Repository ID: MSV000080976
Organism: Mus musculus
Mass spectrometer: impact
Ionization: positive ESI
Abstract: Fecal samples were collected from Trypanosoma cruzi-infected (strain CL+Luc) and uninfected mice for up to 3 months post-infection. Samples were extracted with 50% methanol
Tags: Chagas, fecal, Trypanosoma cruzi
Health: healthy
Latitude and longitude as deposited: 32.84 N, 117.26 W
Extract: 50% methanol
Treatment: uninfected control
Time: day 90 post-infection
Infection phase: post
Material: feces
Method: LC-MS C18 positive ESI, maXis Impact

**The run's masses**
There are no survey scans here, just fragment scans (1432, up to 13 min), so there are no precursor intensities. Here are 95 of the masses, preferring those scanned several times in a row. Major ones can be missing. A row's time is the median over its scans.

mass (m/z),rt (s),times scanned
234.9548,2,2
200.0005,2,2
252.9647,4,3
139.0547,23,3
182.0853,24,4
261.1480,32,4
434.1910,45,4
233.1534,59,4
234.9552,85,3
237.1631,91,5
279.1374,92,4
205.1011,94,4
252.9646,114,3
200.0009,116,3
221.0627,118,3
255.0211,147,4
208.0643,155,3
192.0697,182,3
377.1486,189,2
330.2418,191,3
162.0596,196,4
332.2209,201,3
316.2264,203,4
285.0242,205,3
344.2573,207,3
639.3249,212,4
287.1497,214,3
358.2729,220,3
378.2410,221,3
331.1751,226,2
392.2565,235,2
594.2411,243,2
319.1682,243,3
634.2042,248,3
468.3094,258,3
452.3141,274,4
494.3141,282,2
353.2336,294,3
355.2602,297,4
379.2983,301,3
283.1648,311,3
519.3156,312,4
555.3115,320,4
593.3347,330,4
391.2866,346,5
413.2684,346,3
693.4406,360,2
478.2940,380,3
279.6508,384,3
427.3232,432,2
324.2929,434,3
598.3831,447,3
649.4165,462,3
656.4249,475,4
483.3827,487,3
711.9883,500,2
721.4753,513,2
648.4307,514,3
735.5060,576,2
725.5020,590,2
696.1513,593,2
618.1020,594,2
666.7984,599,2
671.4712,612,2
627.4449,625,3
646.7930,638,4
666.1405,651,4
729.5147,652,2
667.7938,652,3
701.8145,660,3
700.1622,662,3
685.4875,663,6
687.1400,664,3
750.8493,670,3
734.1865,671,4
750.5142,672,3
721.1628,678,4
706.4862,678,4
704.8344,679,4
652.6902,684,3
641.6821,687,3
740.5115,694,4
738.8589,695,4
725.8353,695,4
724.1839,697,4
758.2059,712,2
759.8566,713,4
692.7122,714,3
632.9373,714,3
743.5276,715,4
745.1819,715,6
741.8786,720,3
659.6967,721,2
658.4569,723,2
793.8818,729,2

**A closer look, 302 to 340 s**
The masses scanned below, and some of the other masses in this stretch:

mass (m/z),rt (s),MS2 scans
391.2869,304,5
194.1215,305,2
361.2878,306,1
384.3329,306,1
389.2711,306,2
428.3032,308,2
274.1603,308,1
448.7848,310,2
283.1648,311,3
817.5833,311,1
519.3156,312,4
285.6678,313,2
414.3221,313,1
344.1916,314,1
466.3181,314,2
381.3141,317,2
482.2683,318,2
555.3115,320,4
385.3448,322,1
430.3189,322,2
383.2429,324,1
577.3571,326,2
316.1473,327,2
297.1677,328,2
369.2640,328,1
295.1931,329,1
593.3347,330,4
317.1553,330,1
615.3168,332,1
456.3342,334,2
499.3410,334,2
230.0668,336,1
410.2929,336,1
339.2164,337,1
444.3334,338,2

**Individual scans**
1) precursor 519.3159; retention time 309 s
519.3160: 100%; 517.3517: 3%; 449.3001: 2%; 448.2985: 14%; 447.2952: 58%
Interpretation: Likely formula C24H48O10 ([M+Na]+, ion C24H48NaO10+).
Possible structures for C24H48O10 [M+Na]+ (probability): CC(O)COC(C)COC(C)COC(C)COC(C)COC(C)COC(C)COCCC(=O)O, p=22%; CC(O)COC(C)COC(C)COC(C)COC(C)COC(C)COC(C)COC(C)C(=O)O (in silico), p=4%; CCCCCCCOCCOCCOCCOCCOCCOCCOCCOCCC(=O)O, p=3%; CC(CO)OCC(C)OCC(C)OCC(C)OCC(C)OCC(C)OCC(C)OCCC(=O)O (in silico), p=3%; not listed, p=68%

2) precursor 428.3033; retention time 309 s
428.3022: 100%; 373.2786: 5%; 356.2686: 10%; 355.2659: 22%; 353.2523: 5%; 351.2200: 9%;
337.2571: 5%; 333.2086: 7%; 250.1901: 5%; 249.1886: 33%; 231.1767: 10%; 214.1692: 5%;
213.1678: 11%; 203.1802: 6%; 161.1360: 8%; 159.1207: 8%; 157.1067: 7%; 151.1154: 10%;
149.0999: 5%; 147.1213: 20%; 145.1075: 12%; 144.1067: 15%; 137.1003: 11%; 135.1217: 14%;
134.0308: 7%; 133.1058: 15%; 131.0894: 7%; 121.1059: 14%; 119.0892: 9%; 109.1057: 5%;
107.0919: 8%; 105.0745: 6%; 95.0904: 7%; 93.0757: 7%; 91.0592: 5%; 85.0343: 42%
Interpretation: Ion formula probably C23H42NO6+. A better scan would help confirm this. Much of the strong signal is not assigned to this ion.

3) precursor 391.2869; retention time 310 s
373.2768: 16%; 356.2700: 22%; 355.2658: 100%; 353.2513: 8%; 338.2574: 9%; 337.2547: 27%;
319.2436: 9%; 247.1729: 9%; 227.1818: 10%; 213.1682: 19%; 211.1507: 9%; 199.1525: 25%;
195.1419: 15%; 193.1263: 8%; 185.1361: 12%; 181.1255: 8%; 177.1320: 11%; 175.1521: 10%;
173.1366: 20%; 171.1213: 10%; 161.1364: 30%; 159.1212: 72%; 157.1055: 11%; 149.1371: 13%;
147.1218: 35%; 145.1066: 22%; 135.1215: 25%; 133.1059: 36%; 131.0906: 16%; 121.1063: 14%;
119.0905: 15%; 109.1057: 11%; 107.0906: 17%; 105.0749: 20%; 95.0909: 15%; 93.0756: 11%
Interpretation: Composition C24H39O4+; not identified further. A better scan would help confirm this. Much of the strong signal is not assigned to this ion.

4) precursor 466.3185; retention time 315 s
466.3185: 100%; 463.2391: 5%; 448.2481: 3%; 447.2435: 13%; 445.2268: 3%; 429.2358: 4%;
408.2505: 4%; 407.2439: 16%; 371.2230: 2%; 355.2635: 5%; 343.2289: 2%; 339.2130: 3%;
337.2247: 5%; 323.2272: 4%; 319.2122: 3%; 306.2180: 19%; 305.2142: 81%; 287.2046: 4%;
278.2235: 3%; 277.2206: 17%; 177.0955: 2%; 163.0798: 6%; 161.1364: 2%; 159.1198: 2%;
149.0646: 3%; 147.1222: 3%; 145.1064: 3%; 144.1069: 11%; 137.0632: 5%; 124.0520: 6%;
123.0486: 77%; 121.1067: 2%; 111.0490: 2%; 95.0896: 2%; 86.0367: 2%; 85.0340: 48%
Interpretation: Composition C26H44NO6+; not identified further.

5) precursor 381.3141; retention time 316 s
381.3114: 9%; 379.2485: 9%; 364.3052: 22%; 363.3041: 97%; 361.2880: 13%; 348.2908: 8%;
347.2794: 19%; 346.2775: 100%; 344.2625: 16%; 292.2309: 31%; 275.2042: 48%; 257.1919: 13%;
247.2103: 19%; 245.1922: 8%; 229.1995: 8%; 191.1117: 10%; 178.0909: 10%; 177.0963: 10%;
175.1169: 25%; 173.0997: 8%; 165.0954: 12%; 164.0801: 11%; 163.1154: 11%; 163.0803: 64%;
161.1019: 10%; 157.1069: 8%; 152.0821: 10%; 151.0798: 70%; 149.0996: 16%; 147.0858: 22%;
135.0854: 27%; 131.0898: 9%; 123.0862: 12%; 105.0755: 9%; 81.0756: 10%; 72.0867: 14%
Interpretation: Ion formula probably C22H41N2O3+. A better scan would help confirm this. Much of the strong signal is not assigned to this ion.

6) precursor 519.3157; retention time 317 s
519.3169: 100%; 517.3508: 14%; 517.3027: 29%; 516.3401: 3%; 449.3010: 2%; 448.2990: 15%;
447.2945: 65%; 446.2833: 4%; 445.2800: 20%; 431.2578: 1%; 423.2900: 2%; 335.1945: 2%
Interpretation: Likely formula C24H48O10 ([M+Na]+, ion C24H48NaO10+). Likely class: Carboxylic acids and derivatives. A better scan would help confirm this.
Possible structures for C24H48O10 [M+Na]+ (probability): CC(O)COC(C)COC(C)COC(C)COC(C)COC(C)COC(C)COCCC(=O)O, p=16%; CC(O)COC(C)COC(C)COC(C)COC(C)COC(C)COC(C)COC(C)C(=O)O (in silico), p=3%; not listed, p=81%

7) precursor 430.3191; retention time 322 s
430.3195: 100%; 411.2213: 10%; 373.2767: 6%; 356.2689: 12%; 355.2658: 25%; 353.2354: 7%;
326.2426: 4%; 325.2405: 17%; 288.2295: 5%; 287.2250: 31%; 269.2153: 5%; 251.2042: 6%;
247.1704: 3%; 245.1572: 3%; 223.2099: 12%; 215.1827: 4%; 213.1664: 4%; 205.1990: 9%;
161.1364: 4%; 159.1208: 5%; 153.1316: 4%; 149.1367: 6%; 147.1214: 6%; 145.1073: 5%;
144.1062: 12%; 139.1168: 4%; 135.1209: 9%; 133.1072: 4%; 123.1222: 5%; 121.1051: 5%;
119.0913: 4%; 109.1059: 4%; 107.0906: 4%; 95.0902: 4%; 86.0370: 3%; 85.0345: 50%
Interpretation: Ion formula probably C23H44NO6+. A better scan would help confirm this.

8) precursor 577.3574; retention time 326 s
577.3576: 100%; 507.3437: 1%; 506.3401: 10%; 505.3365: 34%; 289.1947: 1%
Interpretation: Likely formula C27H54O11 ([M+Na]+, ion C27H54NaO11+). Another ion of the same compound would help confirm this.

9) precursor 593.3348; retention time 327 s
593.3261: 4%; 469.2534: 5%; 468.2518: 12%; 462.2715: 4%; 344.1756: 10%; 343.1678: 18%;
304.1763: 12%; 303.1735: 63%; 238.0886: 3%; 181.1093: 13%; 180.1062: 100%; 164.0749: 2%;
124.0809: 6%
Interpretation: Comes out with scan 8, and together they fit one molecule, C27H54O11, as [M+Na]+ there and [M+K]+ here. From this scan alone: Composition C33H45N4O6+; not identified further.

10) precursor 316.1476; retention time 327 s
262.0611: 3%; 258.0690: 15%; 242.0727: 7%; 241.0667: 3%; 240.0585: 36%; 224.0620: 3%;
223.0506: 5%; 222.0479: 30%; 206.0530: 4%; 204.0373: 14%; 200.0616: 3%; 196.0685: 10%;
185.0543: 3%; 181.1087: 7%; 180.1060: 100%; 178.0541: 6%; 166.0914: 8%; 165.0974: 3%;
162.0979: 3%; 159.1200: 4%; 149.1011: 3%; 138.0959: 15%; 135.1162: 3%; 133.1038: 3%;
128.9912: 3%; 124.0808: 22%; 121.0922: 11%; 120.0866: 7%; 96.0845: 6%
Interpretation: Likely calcium adduct ion: CaC13H26NO5+.

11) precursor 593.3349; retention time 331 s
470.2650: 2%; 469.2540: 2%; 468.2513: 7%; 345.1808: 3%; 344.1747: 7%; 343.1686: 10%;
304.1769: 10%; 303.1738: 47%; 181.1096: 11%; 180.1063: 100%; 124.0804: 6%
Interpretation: Elutes with scan 8, and the two masses fit one molecule, C27H54O11, as [M+Na]+ there and [M+K]+ here. Going by this scan only: Composition C33H45N4O6+; not identified further.

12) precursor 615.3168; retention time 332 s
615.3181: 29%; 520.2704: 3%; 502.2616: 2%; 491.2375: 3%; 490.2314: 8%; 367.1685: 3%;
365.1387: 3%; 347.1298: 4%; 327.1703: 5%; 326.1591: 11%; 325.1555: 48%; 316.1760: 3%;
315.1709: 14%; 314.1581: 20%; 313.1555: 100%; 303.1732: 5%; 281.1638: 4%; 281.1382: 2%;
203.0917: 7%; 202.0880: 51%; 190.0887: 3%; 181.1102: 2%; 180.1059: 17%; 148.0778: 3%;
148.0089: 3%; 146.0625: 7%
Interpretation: Tentatively Urobilinogen, CCC1=C(C)C(Cc2[nH]c(Cc3[nH]c(CC4NC(=O)C(C)=C4CC)c(C)c3CCC(=O)O)c(CCC(=O)O)c2C)NC1=O (C33H44N4O6, [M+Na]+). Likely class: Tetrapyrroles and derivatives.
Possible structures for C33H44N4O6 [M+Na]+ (probability): Urobilinogen, CCC1=C(C)C(Cc2[nH]c(Cc3[nH]c(CC4NC(=O)C(C)=C4CC)c(C)c3CCC(=O)O)c(CCC(=O)O)c2C)NC1=O, p=56%; CCC1=C(C)C(Cc2[nH]c(Cc3[nH]c(CC4NC(=O)C(CC)=C4C)c(C)c3CCC(=O)O)c(CCC(=O)O)c2C)NC1=O, p=16%; not listed, p=28%
Peak formulas, by exact mass: m/z 146.0625 C9H8NO+; m/z 202.0880 C12H12NO2+; m/z 615.3181 C33H44N4NaO6+ (precursor)

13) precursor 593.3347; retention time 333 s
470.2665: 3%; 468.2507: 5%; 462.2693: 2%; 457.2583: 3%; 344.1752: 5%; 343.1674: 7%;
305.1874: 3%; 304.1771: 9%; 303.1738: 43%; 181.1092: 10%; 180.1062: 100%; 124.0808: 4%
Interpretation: Comes out with scan 12, and together they fit one molecule, C33H44N4O6, as [M+Na]+ there and [M+H]+ here. The ion is then C33H45N4O6+.

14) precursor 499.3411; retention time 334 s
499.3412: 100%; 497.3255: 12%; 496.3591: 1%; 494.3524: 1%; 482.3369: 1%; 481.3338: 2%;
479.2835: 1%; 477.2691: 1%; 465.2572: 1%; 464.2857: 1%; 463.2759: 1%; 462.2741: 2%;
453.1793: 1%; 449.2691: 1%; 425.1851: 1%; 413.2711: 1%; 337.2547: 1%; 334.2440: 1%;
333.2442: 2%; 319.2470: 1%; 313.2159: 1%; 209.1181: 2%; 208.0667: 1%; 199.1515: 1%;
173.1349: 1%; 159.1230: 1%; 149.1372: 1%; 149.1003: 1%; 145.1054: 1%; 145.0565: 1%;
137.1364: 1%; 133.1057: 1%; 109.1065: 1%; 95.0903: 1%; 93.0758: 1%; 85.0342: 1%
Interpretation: Ion formula probably C29H48NaO5+. A better scan would help confirm this.

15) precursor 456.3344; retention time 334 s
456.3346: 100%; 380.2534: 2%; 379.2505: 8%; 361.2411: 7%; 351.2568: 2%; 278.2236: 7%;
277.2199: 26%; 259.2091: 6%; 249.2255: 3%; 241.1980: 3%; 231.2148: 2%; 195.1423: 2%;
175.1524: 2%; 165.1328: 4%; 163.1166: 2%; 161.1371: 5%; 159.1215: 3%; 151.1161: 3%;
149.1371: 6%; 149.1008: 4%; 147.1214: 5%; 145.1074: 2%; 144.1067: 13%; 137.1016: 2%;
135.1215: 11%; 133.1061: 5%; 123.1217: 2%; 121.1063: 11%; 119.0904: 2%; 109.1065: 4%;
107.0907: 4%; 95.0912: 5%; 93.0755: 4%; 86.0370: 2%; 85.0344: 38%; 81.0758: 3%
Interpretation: Ion formula probably C25H46NO6+.

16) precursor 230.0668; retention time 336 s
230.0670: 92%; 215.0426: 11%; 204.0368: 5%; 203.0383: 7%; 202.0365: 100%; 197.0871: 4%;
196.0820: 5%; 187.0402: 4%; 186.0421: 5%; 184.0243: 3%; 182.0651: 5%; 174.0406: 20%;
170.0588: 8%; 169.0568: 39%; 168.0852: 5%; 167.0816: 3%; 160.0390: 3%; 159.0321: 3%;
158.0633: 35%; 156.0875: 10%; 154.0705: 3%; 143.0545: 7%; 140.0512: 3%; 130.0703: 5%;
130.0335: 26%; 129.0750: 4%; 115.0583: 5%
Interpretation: Ion formula probably C13H12NOS+. A better scan would help confirm this.

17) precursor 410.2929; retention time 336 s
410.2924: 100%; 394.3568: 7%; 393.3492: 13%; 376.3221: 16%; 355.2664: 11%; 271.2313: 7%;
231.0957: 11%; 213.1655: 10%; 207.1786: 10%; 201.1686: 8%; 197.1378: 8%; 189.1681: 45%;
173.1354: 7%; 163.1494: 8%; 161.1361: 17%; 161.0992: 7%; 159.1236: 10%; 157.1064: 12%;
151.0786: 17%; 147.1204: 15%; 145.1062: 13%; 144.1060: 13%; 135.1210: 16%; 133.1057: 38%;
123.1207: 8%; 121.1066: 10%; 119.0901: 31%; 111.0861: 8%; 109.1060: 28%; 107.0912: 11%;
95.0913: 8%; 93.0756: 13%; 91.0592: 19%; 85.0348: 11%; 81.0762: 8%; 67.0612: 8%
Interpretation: Ion formula probably C23H40NO5+. A better scan would help confirm this. Much of the strong signal is not assigned to this ion.

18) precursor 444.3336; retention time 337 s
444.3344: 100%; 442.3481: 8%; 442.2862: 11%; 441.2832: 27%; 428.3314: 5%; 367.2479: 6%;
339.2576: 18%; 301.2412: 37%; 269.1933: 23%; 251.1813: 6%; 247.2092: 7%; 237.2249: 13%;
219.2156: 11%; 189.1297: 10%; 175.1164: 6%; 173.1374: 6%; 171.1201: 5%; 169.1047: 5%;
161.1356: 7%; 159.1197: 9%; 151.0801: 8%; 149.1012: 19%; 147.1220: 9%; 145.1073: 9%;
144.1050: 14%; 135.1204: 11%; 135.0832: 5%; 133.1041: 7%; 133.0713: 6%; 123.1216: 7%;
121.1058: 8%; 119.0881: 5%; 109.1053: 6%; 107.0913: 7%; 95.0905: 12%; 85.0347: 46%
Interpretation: Ion formula probably C24H46NO6+. Another ion of the same compound would help confirm this.

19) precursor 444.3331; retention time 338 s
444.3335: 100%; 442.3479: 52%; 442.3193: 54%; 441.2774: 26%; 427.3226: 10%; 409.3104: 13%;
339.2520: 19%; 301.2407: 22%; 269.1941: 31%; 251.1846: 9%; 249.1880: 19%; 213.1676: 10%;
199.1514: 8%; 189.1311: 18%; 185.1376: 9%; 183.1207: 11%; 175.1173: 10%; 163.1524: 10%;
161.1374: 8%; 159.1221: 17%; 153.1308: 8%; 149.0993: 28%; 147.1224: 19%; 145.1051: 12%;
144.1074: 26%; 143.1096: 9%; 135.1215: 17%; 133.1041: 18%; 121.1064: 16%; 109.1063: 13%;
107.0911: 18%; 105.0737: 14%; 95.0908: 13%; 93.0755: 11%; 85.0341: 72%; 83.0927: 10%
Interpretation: Ion formula probably C24H46NO6+. Another ion of the same compound would help confirm this. Much of the strong signal is not assigned to this ion.

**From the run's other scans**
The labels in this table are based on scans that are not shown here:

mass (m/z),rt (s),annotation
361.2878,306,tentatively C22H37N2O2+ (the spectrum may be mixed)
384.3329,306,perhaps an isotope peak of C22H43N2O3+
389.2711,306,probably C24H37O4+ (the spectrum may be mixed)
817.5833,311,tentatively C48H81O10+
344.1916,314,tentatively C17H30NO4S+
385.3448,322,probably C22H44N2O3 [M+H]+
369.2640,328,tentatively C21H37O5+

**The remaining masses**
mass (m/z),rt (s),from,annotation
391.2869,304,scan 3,probably C24H39O4+ (the spectrum may be mixed)
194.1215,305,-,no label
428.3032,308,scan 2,tentatively C23H42NO6+ (the spectrum may be mixed)
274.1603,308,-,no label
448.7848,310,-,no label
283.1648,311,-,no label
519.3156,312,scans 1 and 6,probably C24H48O10 [M+Na]+
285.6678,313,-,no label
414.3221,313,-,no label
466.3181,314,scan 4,probably C26H44NO6+
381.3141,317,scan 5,tentatively C22H41N2O3+ (the spectrum may be mixed)
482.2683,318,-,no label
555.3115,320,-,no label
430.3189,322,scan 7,tentatively C23H44NO6+
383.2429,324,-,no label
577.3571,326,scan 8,probably C27H54O11 [M+Na]+
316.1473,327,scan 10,probably a calcium adduct ion
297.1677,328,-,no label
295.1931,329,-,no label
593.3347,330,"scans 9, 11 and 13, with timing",probably [M+H]+ of the molecule that gives 615.3168 (tentatively Urobilinogen)
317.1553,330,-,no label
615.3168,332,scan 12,"tentatively Urobilinogen, C33H44N4O6 [M+Na]+"
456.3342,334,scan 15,tentatively C25H46NO6+
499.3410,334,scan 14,tentatively C29H48NaO5+
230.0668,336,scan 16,tentatively C13H12NOS+
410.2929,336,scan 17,tentatively C23H40NO5+ (the spectrum may be mixed)
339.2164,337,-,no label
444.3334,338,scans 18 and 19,tentatively C24H46NO6+

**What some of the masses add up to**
- At 332 s, 2 masses probably come from one molecule, tentatively Urobilinogen (C33H44N4O6): 615.3168 [M+Na]+ and 593.3347 [M+H]+.